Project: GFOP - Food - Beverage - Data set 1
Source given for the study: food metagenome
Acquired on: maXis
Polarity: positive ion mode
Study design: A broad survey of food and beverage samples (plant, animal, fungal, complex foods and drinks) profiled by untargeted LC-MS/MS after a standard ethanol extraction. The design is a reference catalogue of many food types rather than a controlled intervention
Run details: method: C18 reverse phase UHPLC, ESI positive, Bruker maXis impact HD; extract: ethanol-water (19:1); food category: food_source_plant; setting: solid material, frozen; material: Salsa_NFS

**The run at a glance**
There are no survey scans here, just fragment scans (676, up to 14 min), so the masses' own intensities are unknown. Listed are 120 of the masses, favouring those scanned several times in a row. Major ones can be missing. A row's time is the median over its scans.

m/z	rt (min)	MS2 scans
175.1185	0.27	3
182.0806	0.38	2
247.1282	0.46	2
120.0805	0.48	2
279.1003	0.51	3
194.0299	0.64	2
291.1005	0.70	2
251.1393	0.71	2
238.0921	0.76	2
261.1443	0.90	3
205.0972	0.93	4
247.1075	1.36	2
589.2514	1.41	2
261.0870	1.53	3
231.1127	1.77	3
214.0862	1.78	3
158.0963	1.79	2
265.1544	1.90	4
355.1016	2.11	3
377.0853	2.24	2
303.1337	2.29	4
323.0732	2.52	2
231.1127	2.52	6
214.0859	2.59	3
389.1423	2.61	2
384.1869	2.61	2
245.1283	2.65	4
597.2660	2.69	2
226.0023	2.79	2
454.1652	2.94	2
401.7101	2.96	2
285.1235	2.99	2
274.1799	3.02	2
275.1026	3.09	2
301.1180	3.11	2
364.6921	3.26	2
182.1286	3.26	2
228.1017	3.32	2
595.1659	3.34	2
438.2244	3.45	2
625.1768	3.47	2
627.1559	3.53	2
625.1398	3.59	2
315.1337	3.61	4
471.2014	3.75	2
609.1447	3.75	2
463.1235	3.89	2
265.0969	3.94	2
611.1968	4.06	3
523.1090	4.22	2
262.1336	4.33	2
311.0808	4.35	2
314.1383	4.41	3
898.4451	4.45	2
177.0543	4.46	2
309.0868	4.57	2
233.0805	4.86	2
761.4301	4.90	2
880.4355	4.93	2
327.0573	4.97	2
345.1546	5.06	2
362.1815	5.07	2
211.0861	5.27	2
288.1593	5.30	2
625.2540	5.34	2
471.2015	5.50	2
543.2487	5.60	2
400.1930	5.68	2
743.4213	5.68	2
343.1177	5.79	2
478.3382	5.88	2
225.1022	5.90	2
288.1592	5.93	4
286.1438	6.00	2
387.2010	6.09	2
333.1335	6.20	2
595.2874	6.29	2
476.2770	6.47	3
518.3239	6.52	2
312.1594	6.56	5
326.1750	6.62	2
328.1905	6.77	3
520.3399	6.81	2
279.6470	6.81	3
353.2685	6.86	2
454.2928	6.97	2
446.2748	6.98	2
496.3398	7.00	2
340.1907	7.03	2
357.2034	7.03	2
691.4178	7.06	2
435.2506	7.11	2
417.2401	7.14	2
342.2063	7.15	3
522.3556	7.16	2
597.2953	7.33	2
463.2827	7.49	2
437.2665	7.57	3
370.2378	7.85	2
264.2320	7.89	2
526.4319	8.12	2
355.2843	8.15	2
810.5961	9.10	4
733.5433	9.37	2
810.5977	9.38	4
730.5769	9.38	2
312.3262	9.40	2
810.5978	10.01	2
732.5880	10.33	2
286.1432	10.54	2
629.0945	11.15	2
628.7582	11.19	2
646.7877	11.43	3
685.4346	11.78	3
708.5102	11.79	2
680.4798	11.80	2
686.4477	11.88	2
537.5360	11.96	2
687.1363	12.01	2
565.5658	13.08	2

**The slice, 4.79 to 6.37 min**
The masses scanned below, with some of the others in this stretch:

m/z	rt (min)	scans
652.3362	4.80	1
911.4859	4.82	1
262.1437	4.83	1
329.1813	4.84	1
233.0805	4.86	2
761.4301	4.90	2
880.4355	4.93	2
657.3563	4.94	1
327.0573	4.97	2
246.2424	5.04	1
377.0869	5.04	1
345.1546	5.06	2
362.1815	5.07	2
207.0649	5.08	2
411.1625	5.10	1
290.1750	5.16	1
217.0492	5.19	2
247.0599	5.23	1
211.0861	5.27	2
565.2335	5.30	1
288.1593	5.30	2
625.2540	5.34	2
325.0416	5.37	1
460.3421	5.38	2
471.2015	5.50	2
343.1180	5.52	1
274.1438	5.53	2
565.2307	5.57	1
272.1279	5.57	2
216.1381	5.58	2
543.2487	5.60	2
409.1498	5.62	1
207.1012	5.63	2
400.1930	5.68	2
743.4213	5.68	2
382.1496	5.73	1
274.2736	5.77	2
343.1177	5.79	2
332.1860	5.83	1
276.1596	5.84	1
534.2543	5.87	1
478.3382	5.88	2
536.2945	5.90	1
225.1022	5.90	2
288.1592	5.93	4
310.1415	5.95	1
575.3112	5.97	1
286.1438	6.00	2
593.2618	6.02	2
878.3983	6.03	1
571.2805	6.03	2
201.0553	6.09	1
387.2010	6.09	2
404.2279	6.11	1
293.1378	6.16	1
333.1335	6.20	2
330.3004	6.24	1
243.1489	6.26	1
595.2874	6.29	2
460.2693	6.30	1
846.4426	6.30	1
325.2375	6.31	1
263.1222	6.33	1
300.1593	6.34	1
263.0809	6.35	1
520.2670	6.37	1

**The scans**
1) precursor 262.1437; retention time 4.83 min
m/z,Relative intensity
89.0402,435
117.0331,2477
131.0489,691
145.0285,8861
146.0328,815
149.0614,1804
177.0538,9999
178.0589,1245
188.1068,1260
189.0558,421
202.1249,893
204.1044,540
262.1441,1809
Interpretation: [M+H]+ of C15H19NO3; best candidate, uncertain: COc1cc(C=CC(=O)N2CCCCC2)ccc1O. Class: Cinnamic acids and derivatives.
Structure candidates for C15H19NO3 [M+H]+, most likely first: COc1cc(C=CC(=O)N2CCCCC2)ccc1O, p=70%; other, p=30%
Assigned peaks: 117.0331: C8H5O+; 131.0489: C9H7O+; 145.0285: C9H5O2+; 177.0538: C10H9O3+; 188.1068: C12H14NO+; 262.1441: C15H20NO3+ precursor

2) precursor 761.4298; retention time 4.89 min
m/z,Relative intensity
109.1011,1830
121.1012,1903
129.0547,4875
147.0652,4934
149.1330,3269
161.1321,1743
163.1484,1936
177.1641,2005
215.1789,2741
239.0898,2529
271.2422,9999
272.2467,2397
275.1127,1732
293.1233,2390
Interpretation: Small ions: 163.1484 C12H19+, 161.1321 C12H17+, 147.0652 C6H11O4+, 129.0547 C6H9O3+, 121.1012 C9H13+, 109.1011 C8H13+.

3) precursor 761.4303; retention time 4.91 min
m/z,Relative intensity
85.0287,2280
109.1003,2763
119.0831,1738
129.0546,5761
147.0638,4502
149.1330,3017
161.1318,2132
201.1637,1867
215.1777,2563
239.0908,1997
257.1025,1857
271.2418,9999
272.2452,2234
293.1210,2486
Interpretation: Small ions: 161.1318 C12H17+, 129.0546 C6H9O3+, 85.0287 C4H5O2+.

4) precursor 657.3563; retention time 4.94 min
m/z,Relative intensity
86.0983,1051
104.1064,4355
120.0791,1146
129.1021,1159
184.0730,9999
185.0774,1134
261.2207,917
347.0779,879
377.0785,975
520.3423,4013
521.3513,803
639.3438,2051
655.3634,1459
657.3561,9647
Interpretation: Formula only (level 4): C37H45FN6O4, [M+H]+.
Assigned peaks: 104.1064: C5H14NO+; 129.1021: C6H13N2O+; 261.2207: C18H29O+; 347.0779: C18H11N4O4+; 377.0785: C18H10FN6O3+; 639.3438: C37H44FN6O3+; 657.3561: C37H46FN6O4+ precursor

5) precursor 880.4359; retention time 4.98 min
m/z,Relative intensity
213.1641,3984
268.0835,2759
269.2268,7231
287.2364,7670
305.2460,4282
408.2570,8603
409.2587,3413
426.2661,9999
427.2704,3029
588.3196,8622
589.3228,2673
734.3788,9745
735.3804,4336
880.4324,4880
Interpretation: Mass differences fit C6H10O4 to 734.3788.

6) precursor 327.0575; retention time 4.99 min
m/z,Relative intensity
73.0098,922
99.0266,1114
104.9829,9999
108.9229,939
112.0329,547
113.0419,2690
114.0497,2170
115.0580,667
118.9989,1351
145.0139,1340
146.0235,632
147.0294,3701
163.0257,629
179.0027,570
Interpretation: Candidate ion formulas, none certain: C12H15N4O3S2+, score 0.31.

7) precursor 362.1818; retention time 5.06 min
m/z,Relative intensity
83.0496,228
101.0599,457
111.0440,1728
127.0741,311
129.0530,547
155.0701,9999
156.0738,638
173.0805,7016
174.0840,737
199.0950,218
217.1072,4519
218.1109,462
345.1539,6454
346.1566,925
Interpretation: Ion formula C16H28NO8+; adduct and structure open.
Assigned peaks: 101.0599: C5H9O2+; 111.0440: C6H7O2+; 155.0701: C8H11O3+; 173.0805: C8H13O4+; 217.1072: C10H17O5+; 345.1539: C16H25O8+

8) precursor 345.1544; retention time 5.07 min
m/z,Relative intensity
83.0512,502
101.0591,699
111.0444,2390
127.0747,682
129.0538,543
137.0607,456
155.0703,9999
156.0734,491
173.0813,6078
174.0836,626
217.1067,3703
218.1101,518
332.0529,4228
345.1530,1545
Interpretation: Ion formula C16H25O8+; adduct and structure open.
Assigned peaks: 101.0591: C5H9O2+; 111.0444: C6H7O2+; 127.0747: C7H11O2+; 129.0538: C6H9O3+; 155.0703: C8H11O3+; 173.0813: C8H13O4+; 217.1067: C10H17O5+; 345.1530: C16H25O8+ precursor

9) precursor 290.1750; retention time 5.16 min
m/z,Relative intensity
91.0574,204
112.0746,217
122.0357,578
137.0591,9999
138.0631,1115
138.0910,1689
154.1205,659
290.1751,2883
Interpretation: Ion formula C17H24NO3+; adduct and structure open.
Assigned peaks: 137.0591: C8H9O2+; 138.0910: C8H12NO+; 290.1751: C17H24NO3+ precursor

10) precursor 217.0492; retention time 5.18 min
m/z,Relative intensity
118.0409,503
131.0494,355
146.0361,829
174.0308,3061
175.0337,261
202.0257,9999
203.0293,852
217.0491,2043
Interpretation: [M+H]+, C12H8O4, c1cc2c(OC)c3ccoc3cc2oc1=O, Bergapten [level 2] Alternative with the same formula: Isobergaptene (COc1cc2occc2c2oc(=O)ccc12).
Assigned peaks: 131.0494: C9H7O+; 174.0308: C10H6O3+•; 202.0257: C11H6O4+•; 217.0491: C12H9O4+ precursor

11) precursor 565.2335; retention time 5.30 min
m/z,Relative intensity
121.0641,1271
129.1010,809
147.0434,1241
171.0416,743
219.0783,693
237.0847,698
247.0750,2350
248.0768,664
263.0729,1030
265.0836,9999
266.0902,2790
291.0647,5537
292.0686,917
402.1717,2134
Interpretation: Ion formula C34H33N2O6+; adduct and structure open.
Assigned peaks: 121.0641: C8H9O+; 147.0434: C9H7O2+; 247.0750: C17H11O2+; 266.0902: C12H14N2O5+•; 291.0647: C18H11O4+; 402.1717: C28H22N2O+•

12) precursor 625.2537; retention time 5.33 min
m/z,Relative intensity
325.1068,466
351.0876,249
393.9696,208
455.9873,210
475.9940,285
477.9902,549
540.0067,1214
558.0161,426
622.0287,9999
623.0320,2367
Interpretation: Tentative composition C36H37N2O8+. Much of the strong signal is not assigned to this ion.

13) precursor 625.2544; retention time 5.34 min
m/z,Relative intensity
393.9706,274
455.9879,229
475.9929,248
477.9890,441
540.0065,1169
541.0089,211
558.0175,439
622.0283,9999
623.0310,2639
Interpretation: Tentative composition C36H37N2O8+. Much of the strong signal is not assigned to this ion.

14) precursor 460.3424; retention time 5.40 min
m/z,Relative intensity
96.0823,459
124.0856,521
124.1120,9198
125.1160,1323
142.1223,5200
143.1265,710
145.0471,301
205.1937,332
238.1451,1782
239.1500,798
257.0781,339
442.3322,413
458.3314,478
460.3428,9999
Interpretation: Candidate ion formulas, none certain: C28H46NO4+, score 0.92. Assuming C28H46NO4+: peaks explained: 442.3322 C28H44NO3+, 142.1223 C8H16NO+, 124.1120 C8H14N+.

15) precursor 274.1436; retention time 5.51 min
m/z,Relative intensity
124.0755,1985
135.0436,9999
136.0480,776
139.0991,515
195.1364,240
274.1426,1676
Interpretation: Likely Piperamide-C5:1, O=C(C=CCCc1ccc2c(c1)OCO2)N1CCCC1 (C16H19NO3, [M+H]+). Class: Benzodioxoles.
Structure candidates for C16H19NO3 [M+H]+, most likely first: Piperamide-C5:1, O=C(C=CCCc1ccc2c(c1)OCO2)N1CCCC1, p=71%; other, p=29%
Assigned peaks: 124.0755: C7H10NO+ from *C=CC(=O)N1CCCC1; 135.0436: C8H7O2+ methylenedioxybenzyl or methoxybenzoyl; 274.1426: C16H20NO3+ precursor

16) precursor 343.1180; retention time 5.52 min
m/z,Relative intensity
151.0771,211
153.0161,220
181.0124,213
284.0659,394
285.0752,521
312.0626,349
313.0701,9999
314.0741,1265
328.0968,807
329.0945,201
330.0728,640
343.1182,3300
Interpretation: [M+H]+ of C19H18O6; a weak lead is COc1cc(OC)c2c(=O)cc(-c3ccc(OC)c(OC)c3)oc2c1 or something close to it. A better scan would help confirm this.
Structure candidates for C19H18O6 [M+H]+, most likely first: COc1cc(OC)c2c(=O)cc(-c3ccc(OC)c(OC)c3)oc2c1, p=28%; other, p=72%
Assigned peaks: 285.0752: C16H13O5+; 313.0701: C17H13O6+; 343.1182: C19H19O6+ precursor

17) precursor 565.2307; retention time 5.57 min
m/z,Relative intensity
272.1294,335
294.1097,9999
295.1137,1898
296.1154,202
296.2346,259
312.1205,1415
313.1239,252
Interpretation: Tentative composition C32H34N2NaO6+.
Assigned peaks: 294.1097: C16H17NNaO3+; 312.1205: C16H19NNaO4+

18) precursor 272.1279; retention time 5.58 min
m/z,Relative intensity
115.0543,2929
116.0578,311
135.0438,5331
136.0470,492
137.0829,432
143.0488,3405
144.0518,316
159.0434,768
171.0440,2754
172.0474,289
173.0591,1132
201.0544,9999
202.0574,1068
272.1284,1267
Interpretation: Piperyline, C16H17NO3, [M+H]+, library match (level 2). SMILES O=C(C=CC=Cc1ccc2c(c1)OCO2)N1CCCC1. Belongs to Benzodioxoles.
Assigned peaks: 115.0543: C9H7+; 135.0438: C8H7O2+; 143.0488: C10H7O+; 159.0434: C10H7O2+; 171.0440: C11H7O2+; 173.0591: C11H9O2+ from *C=CC=Cc1ccc2c(c1)OCO2; 201.0544: C12H9O3+ from *C(=O)C=CC=Cc1ccc2c(c1)OCO2; 272.1284: C16H18NO3+ precursor

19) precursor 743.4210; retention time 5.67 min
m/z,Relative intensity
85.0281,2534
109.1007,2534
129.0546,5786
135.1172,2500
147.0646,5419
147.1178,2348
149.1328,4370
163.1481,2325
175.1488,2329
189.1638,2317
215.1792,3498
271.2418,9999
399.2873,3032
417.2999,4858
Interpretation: Ion C38H63O14+, likely [M+H]+ of C38H62O14; structure open. Class: Prenol lipids.
Assigned peaks: 85.0281: C4H5O2+; 109.1007: C8H13+; 129.0546: C6H9O3+; 135.1172: C10H15+; 147.0646: C6H11O4+; 149.1328: C11H17+; 163.1481: C12H19+; 175.1488: C13H19+; 189.1638: C14H21+; 215.1792: C16H23+; 271.2418: C20H31+; 417.2999: C26H41O4+

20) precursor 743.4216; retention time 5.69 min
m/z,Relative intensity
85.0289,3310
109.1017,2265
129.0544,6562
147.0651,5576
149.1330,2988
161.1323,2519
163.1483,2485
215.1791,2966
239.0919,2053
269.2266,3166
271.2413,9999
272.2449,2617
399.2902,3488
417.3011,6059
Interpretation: Ion C38H63O14+, likely [M+H]+ of C38H62O14; structure open. Class: Prenol lipids.
Assigned peaks: 85.0289: C4H5O2+; 109.1017: C8H13+; 129.0544: C6H9O3+; 147.0651: C6H11O4+; 149.1330: C11H17+; 161.1323: C12H17+; 163.1483: C12H19+; 215.1791: C16H23+; 239.0919: C12H15O5+; 269.2266: C20H29+; 271.2413: C20H31+; 399.2902: C26H39O3+

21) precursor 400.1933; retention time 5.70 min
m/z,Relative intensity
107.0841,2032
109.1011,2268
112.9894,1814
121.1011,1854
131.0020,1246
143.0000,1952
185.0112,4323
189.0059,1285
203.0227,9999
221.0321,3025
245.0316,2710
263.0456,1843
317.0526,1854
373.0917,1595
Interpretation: Small ions: 121.1011 C9H13+, 109.1011 C8H13+.

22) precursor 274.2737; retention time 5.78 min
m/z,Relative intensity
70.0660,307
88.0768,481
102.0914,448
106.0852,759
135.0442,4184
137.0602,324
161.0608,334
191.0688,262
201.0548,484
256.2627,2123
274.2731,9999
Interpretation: Ion formula C16H36NO2+; adduct and structure open.

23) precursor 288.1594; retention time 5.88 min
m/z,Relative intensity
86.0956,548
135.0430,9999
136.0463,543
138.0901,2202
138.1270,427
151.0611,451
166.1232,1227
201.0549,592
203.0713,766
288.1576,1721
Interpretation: Ion C17H22NO3+, likely [M+H]+ of C17H21NO3; structure open. A better scan would help confirm this.
Assigned peaks: 86.0956: C5H12N+; 135.0430: C8H7O2+; 138.1270: C9H16N+; 166.1232: C10H16NO+; 201.0549: C12H9O3+; 288.1576: C17H22NO3+ precursor

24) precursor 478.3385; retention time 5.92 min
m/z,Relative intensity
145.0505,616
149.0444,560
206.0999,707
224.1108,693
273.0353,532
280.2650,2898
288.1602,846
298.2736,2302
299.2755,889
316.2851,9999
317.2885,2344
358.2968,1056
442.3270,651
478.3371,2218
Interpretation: Mass differences fit C6H10O5 to 316.2851. Small ions: 149.0444 C5H9O5+, 145.0505 C7H5N4+.

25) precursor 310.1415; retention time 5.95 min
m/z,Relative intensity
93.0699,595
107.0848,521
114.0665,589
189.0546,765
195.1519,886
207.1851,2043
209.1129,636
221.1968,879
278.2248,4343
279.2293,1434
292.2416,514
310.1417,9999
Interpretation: Elutes with scan 23, and the two masses fit one molecule, C17H21NO3, as [M+H]+ there and [M+Na]+ here. That would make the ion C17H21NNaO3+.

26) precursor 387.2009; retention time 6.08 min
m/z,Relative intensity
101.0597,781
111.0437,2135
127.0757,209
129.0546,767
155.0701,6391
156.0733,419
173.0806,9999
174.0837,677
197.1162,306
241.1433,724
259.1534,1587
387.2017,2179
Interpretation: [M+H]+ of C19H30O8; best candidate, uncertain: CC1(C)COC(=O)CCCCC(=O)OCCOC(=O)CCCCC(=O)OC1. Class: Carboxylic acids and derivatives.
Structure candidates for C19H30O8 [M+H]+, most likely first: CC1(C)COC(=O)CCCCC(=O)OCCOC(=O)CCCCC(=O)OC1, p=67%; other, p=33%
Assigned peaks: 101.0597: C5H9O2+; 111.0437: C6H7O2+; 129.0546: C6H9O3+; 155.0701: C8H11O3+; 173.0806: C8H13O4+; 241.1433: C13H21O4+; 259.1534: C13H23O5+; 387.2017: C19H31O8+ precursor

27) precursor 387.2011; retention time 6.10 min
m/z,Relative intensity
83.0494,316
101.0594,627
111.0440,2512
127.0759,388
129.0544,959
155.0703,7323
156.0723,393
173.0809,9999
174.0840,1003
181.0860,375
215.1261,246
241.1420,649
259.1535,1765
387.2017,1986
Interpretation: [M+H]+ of C19H30O8; best candidate, uncertain: CC1(C)COC(=O)CCCCC(=O)OCCOC(=O)CCCCC(=O)OC1.
Structure candidates for C19H30O8 [M+H]+, most likely first: CC1(C)COC(=O)CCCCC(=O)OCCOC(=O)CCCCC(=O)OC1, p=67%; other, p=33%
Assigned peaks: 101.0594: C5H9O2+; 111.0440: C6H7O2+; 129.0544: C6H9O3+; 155.0703: C8H11O3+; 173.0809: C8H13O4+; 259.1535: C13H23O5+; 387.2017: C19H31O8+ precursor

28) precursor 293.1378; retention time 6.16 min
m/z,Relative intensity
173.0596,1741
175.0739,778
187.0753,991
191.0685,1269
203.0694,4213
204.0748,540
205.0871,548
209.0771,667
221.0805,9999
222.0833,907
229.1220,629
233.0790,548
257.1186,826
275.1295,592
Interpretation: Tentative composition C16H21O5+. Another ion of the same compound would help confirm this.
Assigned peaks: 173.0596: C11H9O2+; 187.0753: C12H11O2+; 203.0694: C12H11O3+; 221.0805: C12H13O4+; 229.1220: C15H17O2+

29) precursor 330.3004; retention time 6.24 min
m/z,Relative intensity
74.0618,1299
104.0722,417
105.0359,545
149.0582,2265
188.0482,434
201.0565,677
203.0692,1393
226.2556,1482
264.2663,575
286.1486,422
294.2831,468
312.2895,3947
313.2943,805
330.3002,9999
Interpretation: Tentative composition C19H40NO3+.

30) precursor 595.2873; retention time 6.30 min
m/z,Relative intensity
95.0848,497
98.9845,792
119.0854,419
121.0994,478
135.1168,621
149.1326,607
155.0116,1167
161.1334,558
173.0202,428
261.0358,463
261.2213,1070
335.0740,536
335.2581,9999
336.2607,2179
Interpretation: Probably LPI 18:3, C27H47O12P, as [M+H]+.
Assigned peaks: 95.0848: C7H11+; 98.9845: H4O4P+; 119.0854: C9H11+; 135.1168: C10H15+; 149.1326: C11H17+; 173.0202: C3H10O6P+; 261.0358: C6H14O9P+; 261.2213: C18H29O+; 335.0740: C9H20O11P+; 335.2581: C21H35O3+

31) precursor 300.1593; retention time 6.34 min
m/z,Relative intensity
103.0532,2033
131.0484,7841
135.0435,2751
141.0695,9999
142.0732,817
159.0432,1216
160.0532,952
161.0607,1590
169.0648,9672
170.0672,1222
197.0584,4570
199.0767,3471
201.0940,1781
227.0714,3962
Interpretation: Ion formula C18H22NO3+; adduct and structure open. A better scan would help confirm this.
Assigned peaks: 103.0532: C8H7+; 131.0484: C9H7O+; 135.0435: C8H7O2+; 141.0695: C11H9+; 159.0432: C10H7O2+; 169.0648: C12H9O+

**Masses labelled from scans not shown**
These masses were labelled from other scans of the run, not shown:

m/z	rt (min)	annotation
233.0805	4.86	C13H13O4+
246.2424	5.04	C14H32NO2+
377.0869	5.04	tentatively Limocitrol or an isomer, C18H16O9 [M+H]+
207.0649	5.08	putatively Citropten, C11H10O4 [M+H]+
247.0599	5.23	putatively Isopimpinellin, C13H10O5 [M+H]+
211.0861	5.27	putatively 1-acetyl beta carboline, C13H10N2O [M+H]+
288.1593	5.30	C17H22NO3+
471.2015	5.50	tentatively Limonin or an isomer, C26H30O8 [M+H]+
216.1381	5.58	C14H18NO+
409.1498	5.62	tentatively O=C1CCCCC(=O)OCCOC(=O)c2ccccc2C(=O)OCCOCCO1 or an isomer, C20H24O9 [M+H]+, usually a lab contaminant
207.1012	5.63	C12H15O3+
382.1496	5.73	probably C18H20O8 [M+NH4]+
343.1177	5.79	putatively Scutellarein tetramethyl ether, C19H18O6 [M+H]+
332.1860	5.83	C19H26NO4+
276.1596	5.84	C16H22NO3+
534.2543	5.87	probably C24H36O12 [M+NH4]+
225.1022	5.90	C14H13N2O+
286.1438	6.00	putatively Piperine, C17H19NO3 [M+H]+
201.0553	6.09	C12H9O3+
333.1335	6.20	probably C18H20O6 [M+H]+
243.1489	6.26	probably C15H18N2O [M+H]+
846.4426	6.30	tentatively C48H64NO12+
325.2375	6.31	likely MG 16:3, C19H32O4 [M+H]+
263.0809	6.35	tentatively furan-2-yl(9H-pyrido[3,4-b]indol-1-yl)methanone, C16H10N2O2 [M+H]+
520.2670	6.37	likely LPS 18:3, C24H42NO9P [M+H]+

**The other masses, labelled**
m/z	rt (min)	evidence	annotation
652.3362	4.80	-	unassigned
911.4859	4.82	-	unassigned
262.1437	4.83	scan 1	tentatively COc1cc(C=CC(=O)N2CCCCC2)ccc1O, C15H19NO3 [M+H]+
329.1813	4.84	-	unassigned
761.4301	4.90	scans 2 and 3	unassigned
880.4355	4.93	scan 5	unassigned
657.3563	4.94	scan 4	probably C37H45FN6O4 [M+H]+
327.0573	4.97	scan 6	unassigned
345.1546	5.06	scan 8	C16H25O8+
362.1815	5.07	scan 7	C16H28NO8+
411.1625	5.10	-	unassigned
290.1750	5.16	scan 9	C17H24NO3+
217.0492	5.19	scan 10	putatively Bergapten or an isomer, C12H8O4 [M+H]+
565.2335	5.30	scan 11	C34H33N2O6+
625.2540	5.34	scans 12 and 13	tentatively C36H37N2O8+ (the spectrum may be mixed)
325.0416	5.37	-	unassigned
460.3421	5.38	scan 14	unassigned
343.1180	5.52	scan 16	tentatively COc1cc(OC)c2c(=O)cc(-c3ccc(OC)c(OC)c3)oc2c1 or an isomer, C19H18O6 [M+H]+
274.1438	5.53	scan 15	likely Piperamide-C5:1, C16H19NO3 [M+H]+
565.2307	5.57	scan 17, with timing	probably [2M+Na]+ of the molecule that gives 272.1279 (putatively Piperyline)
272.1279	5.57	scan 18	putatively Piperyline, C16H17NO3 [M+H]+
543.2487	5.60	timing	probably [2M+H]+ of the molecule that gives 272.1279 (putatively Piperyline)
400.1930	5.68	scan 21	unassigned
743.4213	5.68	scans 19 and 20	probably C38H62O14 [M+H]+
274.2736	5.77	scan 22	probably C16H36NO2+
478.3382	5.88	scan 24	unassigned
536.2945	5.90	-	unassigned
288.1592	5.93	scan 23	probably C17H21NO3 [M+H]+
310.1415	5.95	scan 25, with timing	probably [M+Na]+ of the molecule that gives 288.1592 (C17H21NO3)
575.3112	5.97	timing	probably [2M+H]+ of the molecule that gives 288.1592 (C17H21NO3)
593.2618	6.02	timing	probably [2M+Na]+ of the molecule that gives 286.1438 (putatively Piperine)
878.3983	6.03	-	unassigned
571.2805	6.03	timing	probably [2M+H]+ of the molecule that gives 286.1438 (putatively Piperine)
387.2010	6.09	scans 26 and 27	tentatively CC1(C)COC(=O)CCCCC(=O)OCCOC(=O)CCCCC(=O)OC1, C19H30O8 [M+H]+, usually a lab contaminant
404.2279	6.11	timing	probably [M+NH4]+ of the molecule that gives 387.2010 (tentatively CC1(C)COC(=O)CCCCC(=O)OCCOC(=O)CCCCC(=O)OC1), usually a lab contaminant
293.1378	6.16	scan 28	tentatively C16H21O5+
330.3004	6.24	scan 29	tentatively C19H40NO3+
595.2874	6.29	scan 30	likely LPI 18:3, C27H47O12P [M+H]+
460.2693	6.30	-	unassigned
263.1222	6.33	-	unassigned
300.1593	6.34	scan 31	probably C18H22NO3+

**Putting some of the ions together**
- At 5.57 min, 3 masses probably come from one molecule, putatively Piperyline (C16H17NO3): 272.1279 [M+H]+, 543.2487 [2M+H]+ and 565.2307 [2M+Na]+.
- At 5.93 min, 3 masses probably come from one molecule, C17H21NO3: 288.1592 [M+H]+, 310.1415 [M+Na]+ and 575.3112 [2M+H]+.
- At 6.00 min, 3 masses probably come from one molecule, putatively Piperine (C17H19NO3): 286.1438 [M+H]+, 571.2805 [2M+H]+ and 593.2618 [2M+Na]+.
- At 6.09 min, 2 masses probably come from one molecule, tentatively CC1(C)COC(=O)CCCCC(=O)OCCOC(=O)CCCCC(=O)OC1 (C19H30O8), usually a lab contaminant: 387.2010 [M+H]+ and 404.2279 [M+NH4]+.